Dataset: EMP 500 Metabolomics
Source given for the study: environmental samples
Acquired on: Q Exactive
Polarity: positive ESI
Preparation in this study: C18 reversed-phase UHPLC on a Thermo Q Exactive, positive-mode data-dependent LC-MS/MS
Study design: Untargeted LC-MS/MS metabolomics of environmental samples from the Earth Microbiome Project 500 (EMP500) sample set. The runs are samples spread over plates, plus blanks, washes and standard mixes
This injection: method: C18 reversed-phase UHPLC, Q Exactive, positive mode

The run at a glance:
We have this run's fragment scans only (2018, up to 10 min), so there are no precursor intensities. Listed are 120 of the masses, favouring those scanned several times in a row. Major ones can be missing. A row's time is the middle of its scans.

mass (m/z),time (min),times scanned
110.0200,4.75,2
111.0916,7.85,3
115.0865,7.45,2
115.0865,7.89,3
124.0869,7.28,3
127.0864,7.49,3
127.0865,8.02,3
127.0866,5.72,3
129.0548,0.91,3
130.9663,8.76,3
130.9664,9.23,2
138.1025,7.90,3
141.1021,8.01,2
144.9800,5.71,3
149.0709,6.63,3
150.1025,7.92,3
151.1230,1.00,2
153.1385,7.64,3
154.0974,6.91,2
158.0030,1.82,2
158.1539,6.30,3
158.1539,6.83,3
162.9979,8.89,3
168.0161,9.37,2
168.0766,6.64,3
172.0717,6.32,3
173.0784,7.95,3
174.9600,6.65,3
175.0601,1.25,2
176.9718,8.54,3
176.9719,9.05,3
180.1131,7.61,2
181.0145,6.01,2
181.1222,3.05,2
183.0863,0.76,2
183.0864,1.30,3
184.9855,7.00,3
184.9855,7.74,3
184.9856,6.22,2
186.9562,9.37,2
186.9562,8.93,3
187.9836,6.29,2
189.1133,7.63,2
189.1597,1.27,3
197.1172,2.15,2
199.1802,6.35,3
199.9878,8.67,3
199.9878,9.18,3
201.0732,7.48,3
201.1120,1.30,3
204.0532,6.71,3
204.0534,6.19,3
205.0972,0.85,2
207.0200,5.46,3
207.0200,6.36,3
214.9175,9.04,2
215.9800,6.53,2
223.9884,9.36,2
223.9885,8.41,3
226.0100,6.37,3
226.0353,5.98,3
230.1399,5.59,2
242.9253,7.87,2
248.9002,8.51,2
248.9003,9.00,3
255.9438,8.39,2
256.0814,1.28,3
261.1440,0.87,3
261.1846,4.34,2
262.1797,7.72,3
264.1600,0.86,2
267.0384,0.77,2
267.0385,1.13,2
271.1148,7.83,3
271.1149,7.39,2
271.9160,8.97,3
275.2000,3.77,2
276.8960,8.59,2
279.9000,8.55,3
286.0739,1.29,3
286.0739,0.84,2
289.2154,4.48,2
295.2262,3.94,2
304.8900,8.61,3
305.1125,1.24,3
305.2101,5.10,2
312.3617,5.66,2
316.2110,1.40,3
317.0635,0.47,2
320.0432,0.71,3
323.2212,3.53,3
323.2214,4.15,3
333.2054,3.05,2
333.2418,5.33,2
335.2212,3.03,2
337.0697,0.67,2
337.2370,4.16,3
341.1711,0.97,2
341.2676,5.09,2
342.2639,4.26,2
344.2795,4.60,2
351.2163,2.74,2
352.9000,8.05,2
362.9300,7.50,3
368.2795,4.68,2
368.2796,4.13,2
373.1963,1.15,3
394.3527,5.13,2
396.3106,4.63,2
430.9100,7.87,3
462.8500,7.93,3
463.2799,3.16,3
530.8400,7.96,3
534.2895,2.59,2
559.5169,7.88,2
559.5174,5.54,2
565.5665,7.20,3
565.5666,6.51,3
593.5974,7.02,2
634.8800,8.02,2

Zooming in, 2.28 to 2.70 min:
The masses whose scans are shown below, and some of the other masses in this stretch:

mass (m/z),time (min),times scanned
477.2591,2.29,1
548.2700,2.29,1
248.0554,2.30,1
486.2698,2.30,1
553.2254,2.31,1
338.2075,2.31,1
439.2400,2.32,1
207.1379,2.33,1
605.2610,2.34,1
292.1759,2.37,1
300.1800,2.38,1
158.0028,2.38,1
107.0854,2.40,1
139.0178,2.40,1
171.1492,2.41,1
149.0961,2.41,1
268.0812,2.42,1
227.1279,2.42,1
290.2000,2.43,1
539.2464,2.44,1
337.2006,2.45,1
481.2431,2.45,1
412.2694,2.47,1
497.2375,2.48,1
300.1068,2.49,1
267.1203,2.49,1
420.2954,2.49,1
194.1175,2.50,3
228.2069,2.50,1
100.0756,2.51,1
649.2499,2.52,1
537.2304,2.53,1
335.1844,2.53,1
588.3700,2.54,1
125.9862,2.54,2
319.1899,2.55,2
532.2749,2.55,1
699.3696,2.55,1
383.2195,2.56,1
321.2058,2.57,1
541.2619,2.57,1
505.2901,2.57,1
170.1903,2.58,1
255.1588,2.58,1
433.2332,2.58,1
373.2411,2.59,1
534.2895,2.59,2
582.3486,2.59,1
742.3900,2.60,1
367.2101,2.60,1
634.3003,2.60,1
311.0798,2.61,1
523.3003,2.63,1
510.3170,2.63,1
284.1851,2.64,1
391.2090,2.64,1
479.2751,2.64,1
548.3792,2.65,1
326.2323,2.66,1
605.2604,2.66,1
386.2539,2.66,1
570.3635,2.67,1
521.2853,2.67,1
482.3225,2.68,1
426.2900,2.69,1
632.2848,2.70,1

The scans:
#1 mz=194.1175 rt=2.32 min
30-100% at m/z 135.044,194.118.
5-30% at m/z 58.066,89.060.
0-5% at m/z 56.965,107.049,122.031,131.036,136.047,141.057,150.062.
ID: Likely formula C11H16NO2 ([M]+, ion C11H16NO2+). Confidence 0.85.
Candidates for C11H16NO2 [M]+, with the chance of each: 0.57 (4-carboxyphenyl)methyl-trimethylazanium, C[N+](C)(C)Cc1ccc(C(=O)O)cc1; 0.06 (3-carboxyphenyl)methyl-trimethylazanium, C[N+](C)(C)Cc1cccc(C(=O)O)c1; 0.37 none of these
Annotated peaks: 194.118 C11H16NO2+ precursor; 135.044 C8H7O2+ loss of C3H9N; 107.049 C7H7O+ loss of C4H9NO; 58.066 C3H8N+

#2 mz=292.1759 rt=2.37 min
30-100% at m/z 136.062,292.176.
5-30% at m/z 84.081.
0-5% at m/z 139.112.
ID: By mass alone: 84.081 C5H10N+. No confident formula. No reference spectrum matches.

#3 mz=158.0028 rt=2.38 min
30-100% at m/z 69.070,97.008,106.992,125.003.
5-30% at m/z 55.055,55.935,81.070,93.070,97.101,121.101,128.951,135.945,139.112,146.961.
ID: No confident formula. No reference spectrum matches.

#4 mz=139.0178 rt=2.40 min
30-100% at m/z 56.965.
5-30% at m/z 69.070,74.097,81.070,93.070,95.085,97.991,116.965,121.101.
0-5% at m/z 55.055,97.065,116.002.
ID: Probably not a sample metabolite as such: calcium adduct ion, CaC4H7N2O+. Confidence 0.79.

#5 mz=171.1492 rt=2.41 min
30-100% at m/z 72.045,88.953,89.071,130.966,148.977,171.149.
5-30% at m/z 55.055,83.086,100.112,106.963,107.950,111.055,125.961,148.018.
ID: Likely formula C9H18N2O ([M+H]+, ion C9H19N2O+).

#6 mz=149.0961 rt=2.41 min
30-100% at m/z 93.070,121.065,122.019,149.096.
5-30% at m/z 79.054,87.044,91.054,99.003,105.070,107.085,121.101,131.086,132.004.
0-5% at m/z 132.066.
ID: The ion is C10H13O+. This scan alone may not settle the call. Confidence 0.98.
Annotated peaks: 149.096 C10H13O+ precursor; 131.086 C10H11+ loss of H2O; 121.101 C9H13+ loss of CO; 121.065 C8H9O+ loss of C2H4; 107.085 C8H11+ loss of C2H2O; 105.070 C8H9+ loss of C2H4O; 93.070 C7H9+ loss of C3H4O; 91.054 C7H7+ loss of C3H6O; 79.054 C6H7+ loss of C4H6O

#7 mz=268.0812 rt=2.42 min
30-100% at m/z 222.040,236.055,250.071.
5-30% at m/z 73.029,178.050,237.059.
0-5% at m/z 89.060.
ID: Ion formula probably C12H14NO6+. Confidence 0.88.
Annotated peaks: 250.071 C12H12NO5+ loss of H2O; 236.055 C11H10NO5+ loss of CH4O; 222.040 C10H8NO5+ loss of C2H6O; 178.050 C9H8NO3+ loss of C3H6O3; 89.060 C4H9O2+; 73.029 C3H5O2+

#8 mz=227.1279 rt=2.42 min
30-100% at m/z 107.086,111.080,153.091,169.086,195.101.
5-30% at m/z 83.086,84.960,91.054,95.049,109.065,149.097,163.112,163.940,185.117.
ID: Likely formula C12H18O4 ([M+H]+, ion C12H19O4+). Confidence 0.93. Class: Keto acids and derivatives.
Annotated peaks: 195.101 C11H15O3+ loss of CH4O; 185.117 C10H17O3+ loss of C2H2O; 169.086 C9H13O3+ loss of C3H6O; 163.112 C11H15O+ loss of CH2O2 + H2O; 153.091 C9H13O2+ loss of C3H6O2; 149.097 C10H13O+ loss of C2H6O3; 111.080 C7H11O+; 109.065 C7H9O+; 107.086 C8H11+; 95.049 C6H7O+; 91.054 C7H7+; 83.086 C6H11+

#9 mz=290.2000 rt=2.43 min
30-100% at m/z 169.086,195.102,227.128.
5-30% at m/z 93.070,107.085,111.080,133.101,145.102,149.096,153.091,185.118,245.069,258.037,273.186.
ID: No confident formula. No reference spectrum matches.

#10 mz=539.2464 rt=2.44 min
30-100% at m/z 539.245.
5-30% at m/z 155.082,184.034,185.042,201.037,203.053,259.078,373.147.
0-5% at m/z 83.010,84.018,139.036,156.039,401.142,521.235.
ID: Ion formula probably C25H40NaO11+. Confidence 0.81.
Annotated peaks: 539.245 C25H40NaO11+ precursor; 521.235 C25H38NaO10+ loss of H2O; 401.142 C16H26NaO10+; 373.147 C15H26NaO9+; 259.078 C9H16NaO7+; 203.053 C6H12NaO6+; 201.037 C6H10NaO6+; 185.042 C6H10NaO5+; 139.036 C5H8NaO3+; 83.010 C2H4NaO2+

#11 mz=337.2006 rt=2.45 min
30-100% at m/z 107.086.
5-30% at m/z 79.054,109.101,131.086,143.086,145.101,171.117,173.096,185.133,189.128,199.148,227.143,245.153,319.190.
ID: The ion is C19H29O5+. Confidence 0.99.
Annotated peaks: 319.190 C19H27O4+ loss of H2O; 245.153 C16H21O2+ loss of C3H8O3; 227.143 C16H19O+; 199.148 C15H19+; 189.128 C13H17O+; 185.133 C14H17+; 173.096 C12H13O+; 171.117 C13H15+; 145.101 C11H13+; 143.086 C11H11+; 131.086 C10H11+; 109.101 C8H13+; 107.086 C8H11+; 79.054 C6H7+

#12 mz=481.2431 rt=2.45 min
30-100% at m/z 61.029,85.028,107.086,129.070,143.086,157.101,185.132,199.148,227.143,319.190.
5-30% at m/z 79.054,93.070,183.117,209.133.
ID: Ion formula probably C25H37O9+. This ion alone may not settle the call. Confidence 0.54.
Annotated peaks: 319.190 C19H27O4+; 227.143 C16H19O+; 209.133 C16H17+; 199.148 C15H19+; 185.132 C14H17+; 183.117 C14H15+; 157.101 C12H13+; 143.086 C11H11+; 129.070 C10H9+; 107.086 C8H11+; 93.070 C7H9+; 85.028 C4H5O2+; 79.054 C6H7+; 61.029 C2H5O2+

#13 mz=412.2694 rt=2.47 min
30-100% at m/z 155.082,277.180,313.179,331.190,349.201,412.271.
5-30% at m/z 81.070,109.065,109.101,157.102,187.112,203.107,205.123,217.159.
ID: Ion formula probably C22H38NO6+. Confidence 0.74.
Annotated peaks: 412.271 C22H38NO6+ precursor; 349.201 C20H29O5+; 331.190 C20H27O4+; 313.179 C20H25O3+; 277.180 C17H25O3+; 217.159 C15H21O+; 205.123 C13H17O2+; 203.107 C13H15O2+; 187.112 C13H15O+; 157.102 C12H13+; 109.101 C8H13+; 109.065 C7H9O+; 81.070 C6H9+

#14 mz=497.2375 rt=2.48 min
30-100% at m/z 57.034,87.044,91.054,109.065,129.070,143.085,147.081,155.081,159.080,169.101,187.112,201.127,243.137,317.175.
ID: Ion formula probably C25H37O10+. Confidence 0.83.
Annotated peaks: 317.175 C19H25O4+; 243.137 C16H19O2+; 201.127 C14H17O+; 187.112 C13H15O+; 169.101 C13H13+; 159.080 C11H11O+; 147.081 C10H11O+; 143.085 C11H11+; 129.070 C10H9+; 109.065 C7H9O+; 91.054 C7H7+; 87.044 C4H7O2+; 57.034 C3H5O+

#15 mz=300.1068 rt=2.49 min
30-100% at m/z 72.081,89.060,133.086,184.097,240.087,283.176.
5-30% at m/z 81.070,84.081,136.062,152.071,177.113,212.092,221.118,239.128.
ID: Ion formula probably C13H18NO7+. Confidence 0.59.
Annotated peaks: 240.087 C11H14NO5+ loss of C2H4O2; 212.092 C10H14NO4+ loss of C3H4O3; 184.097 C9H14NO3+; 152.071 C8H10NO2+; 133.086 C6H13O3+; 89.060 C4H9O2+; 84.081 C5H10N+; 81.070 C6H9+; 72.081 C4H10N+

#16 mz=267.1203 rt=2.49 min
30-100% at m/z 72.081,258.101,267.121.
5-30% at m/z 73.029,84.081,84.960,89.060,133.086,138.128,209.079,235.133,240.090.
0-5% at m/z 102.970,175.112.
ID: By mass alone: 133.086 C6H13O3+, 89.060 C4H9O2+, 84.081 C5H10N+, 73.029 C3H5O2+, 72.081 C4H10N+. Often a marker: 89.060 (polyethylene glycol unit), 84.081 (lysine or pipecolate immonium); isomers are possible. No confident formula. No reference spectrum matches.

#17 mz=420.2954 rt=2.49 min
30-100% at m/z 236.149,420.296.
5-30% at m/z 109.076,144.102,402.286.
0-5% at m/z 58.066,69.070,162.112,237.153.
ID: Formula C21H41NO7 ([M+H]+), rings plus double bonds: 2. No structure assigned.
Annotated peaks: 420.296 C21H42NO7+ precursor; 402.286 C21H40NO6+ loss of H2O; 236.149 C10H22NO5+; 162.112 C7H16NO3+; 144.102 C7H14NO2+; 69.070 C5H9+; 58.066 C3H8N+

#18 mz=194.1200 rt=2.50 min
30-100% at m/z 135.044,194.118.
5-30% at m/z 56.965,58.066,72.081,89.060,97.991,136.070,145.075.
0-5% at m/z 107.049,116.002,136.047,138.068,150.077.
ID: Likely formula C11H15NO2 ([M+H]+, ion C11H16NO2+). Confidence 0.85.
Annotated peaks: 194.118 C11H16NO2+ precursor; 135.044 C8H7O2+ loss of C3H9N; 107.049 C7H7O+ loss of C4H9NO; 72.081 C4H10N+; 58.066 C3H8N+

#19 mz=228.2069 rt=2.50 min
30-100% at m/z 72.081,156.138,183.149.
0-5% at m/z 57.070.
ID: The ion is C12H26N3O+. Confidence 0.92.
Annotated peaks: 183.149 C10H19N2O+ loss of C2H7N; 156.138 C9H18NO+ loss of C3H8N2; 72.081 C4H10N+; 57.070 C4H9+

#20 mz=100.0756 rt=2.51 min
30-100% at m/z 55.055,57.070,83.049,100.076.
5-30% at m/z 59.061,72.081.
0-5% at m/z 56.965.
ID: The ion is C5H10NO+. Confidence 1.00.
Annotated peaks: 100.076 C5H10NO+ precursor; 83.049 C5H7O+ loss of NH3; 72.081 C4H10N+ loss of CO; 57.070 C4H9+ loss of HNCO; 55.055 C4H7+ loss of CH3NO

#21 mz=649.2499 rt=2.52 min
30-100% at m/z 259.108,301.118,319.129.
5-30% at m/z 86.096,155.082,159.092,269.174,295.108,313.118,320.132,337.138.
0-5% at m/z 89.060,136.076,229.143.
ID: By mass alone: 159.092 C10H11N2+, 155.082 C7H11N2O2+, 86.096 C5H12N+. No confident formula. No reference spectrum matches.

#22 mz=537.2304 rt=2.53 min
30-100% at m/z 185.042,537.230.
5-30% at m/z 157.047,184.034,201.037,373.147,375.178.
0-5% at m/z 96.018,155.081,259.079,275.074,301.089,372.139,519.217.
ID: Ion formula probably C25H38NaO11+. Confidence 0.82.
Annotated peaks: 537.230 C25H38NaO11+ precursor; 375.178 C19H28NaO6+; 373.147 C15H26NaO9+; 301.089 C11H18NaO8+; 275.074 C9H16NaO8+; 259.079 C9H16NaO7+; 201.037 C6H10NaO6+; 185.042 C6H10NaO5+; 157.047 C5H10NaO4+

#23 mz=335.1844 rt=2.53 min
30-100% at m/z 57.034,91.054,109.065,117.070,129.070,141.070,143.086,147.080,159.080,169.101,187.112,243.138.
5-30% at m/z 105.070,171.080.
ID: The ion is C19H27O5+. This scan alone may not settle the call. Confidence 0.97.
Annotated peaks: 243.138 C16H19O2+ loss of C3H8O3; 187.112 C13H15O+; 171.080 C12H11O+; 169.101 C13H13+; 159.080 C11H11O+; 147.080 C10H11O+; 143.086 C11H11+; 141.070 C11H9+; 129.070 C10H9+; 117.070 C9H9+; 109.065 C7H9O+; 105.070 C8H9+; 91.054 C7H7+; 57.034 C3H5O+

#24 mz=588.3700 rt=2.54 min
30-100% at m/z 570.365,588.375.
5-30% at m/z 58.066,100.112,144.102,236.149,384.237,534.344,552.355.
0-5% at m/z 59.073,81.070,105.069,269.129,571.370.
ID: By mass alone: 144.102 C7H14NO2+, 105.069 C8H9+, 100.112 C6H14N+, 81.070 C6H9+, 58.066 C3H8N+. No confident formula. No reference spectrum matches.

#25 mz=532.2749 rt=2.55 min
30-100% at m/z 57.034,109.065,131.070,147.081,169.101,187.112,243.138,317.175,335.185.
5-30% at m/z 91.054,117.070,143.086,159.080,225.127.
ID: Ion formula probably C25H42NO11+. Confidence 0.71.
Annotated peaks: 335.185 C19H27O5+; 243.138 C16H19O2+; 225.127 C16H17O+; 187.112 C13H15O+; 169.101 C13H13+; 159.080 C11H11O+; 147.081 C10H11O+; 143.086 C11H11+; 131.070 C6H11O3+; 117.070 C9H9+; 109.065 C7H9O+; 91.054 C7H7+; 57.034 C3H5O+

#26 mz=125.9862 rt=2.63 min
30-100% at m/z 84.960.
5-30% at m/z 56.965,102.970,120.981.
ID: Probably not a sample metabolite as such: calcium adduct ion, CaC3H4NO2+. Confidence 0.65.

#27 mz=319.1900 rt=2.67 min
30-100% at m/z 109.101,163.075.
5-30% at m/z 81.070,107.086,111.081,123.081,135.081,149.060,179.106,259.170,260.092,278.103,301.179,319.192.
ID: The ion is C19H27O4+. Confidence 1.00.
Annotated peaks: 319.192 C19H27O4+ precursor; 301.179 C19H25O3+ loss of H2O; 259.170 C17H23O2+ loss of C2H4O2; 179.106 C11H15O2+; 163.075 C10H11O2+; 149.060 C9H9O2+; 135.081 C9H11O+; 123.081 C8H11O+; 111.081 C7H11O+; 109.101 C8H13+; 107.086 C8H11+; 81.070 C6H9+

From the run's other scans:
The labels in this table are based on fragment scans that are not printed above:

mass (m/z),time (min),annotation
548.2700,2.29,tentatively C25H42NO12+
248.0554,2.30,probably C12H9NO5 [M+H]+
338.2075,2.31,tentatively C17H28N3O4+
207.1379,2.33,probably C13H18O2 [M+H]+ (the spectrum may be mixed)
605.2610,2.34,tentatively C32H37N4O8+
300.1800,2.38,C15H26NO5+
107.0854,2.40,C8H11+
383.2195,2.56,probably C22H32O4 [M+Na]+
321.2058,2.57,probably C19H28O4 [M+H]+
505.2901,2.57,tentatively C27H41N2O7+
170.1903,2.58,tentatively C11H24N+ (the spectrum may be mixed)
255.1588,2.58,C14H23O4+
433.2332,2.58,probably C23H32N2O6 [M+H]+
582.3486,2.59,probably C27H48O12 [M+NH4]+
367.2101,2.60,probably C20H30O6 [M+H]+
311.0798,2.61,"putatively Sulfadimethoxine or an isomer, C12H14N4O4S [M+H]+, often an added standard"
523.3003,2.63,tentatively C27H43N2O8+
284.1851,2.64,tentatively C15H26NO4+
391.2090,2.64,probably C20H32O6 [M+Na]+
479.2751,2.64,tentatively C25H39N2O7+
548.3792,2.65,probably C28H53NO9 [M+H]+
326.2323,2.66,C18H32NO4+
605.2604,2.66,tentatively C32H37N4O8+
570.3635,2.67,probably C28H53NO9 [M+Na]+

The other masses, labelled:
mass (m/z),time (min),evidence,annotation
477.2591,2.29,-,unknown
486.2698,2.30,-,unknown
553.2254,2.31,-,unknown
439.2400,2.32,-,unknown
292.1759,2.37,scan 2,unknown
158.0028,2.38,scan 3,unknown
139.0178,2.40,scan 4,probably a calcium adduct ion
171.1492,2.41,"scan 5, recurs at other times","probably C9H18N2O [M+H]+ (perhaps background, or a peak's tail)"
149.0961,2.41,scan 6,probably C10H13O+
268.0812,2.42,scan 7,tentatively C12H14NO6+
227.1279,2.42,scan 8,probably C12H18O4 [M+H]+
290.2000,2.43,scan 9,unknown
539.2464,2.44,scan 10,tentatively C25H40NaO11+
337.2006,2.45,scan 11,C19H29O5+
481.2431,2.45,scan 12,tentatively C25H37O9+
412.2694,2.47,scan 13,tentatively C22H38NO6+
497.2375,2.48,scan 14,tentatively C25H37O10+
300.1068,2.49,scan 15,tentatively C13H18NO7+
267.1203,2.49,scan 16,unknown
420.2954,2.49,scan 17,probably C21H41NO7 [M+H]+
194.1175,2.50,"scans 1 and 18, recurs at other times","probably C11H16NO2 [M]+ (perhaps background, or a peak's tail)"
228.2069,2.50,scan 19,C12H26N3O+
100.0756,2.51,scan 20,C5H10NO+
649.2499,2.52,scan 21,unknown
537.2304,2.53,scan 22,tentatively C25H38NaO11+
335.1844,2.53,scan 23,probably C19H27O5+
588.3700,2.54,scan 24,unknown
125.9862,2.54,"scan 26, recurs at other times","probably a calcium adduct ion (perhaps background, or a peak's tail)"
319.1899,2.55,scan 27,C19H27O4+
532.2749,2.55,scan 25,tentatively C25H42NO11+
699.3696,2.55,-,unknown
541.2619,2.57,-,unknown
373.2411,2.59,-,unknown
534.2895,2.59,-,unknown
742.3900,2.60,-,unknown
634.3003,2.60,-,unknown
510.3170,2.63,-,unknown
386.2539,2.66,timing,probably [M+NH4]+ of the molecule that gives 391.2090 (C20H32O6)
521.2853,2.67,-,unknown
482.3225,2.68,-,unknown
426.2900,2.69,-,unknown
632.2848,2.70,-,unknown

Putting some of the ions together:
- At 2.64 min, 2 masses probably come from one molecule, C20H32O6: 391.2090 [M+Na]+ and 386.2539 [M+NH4]+.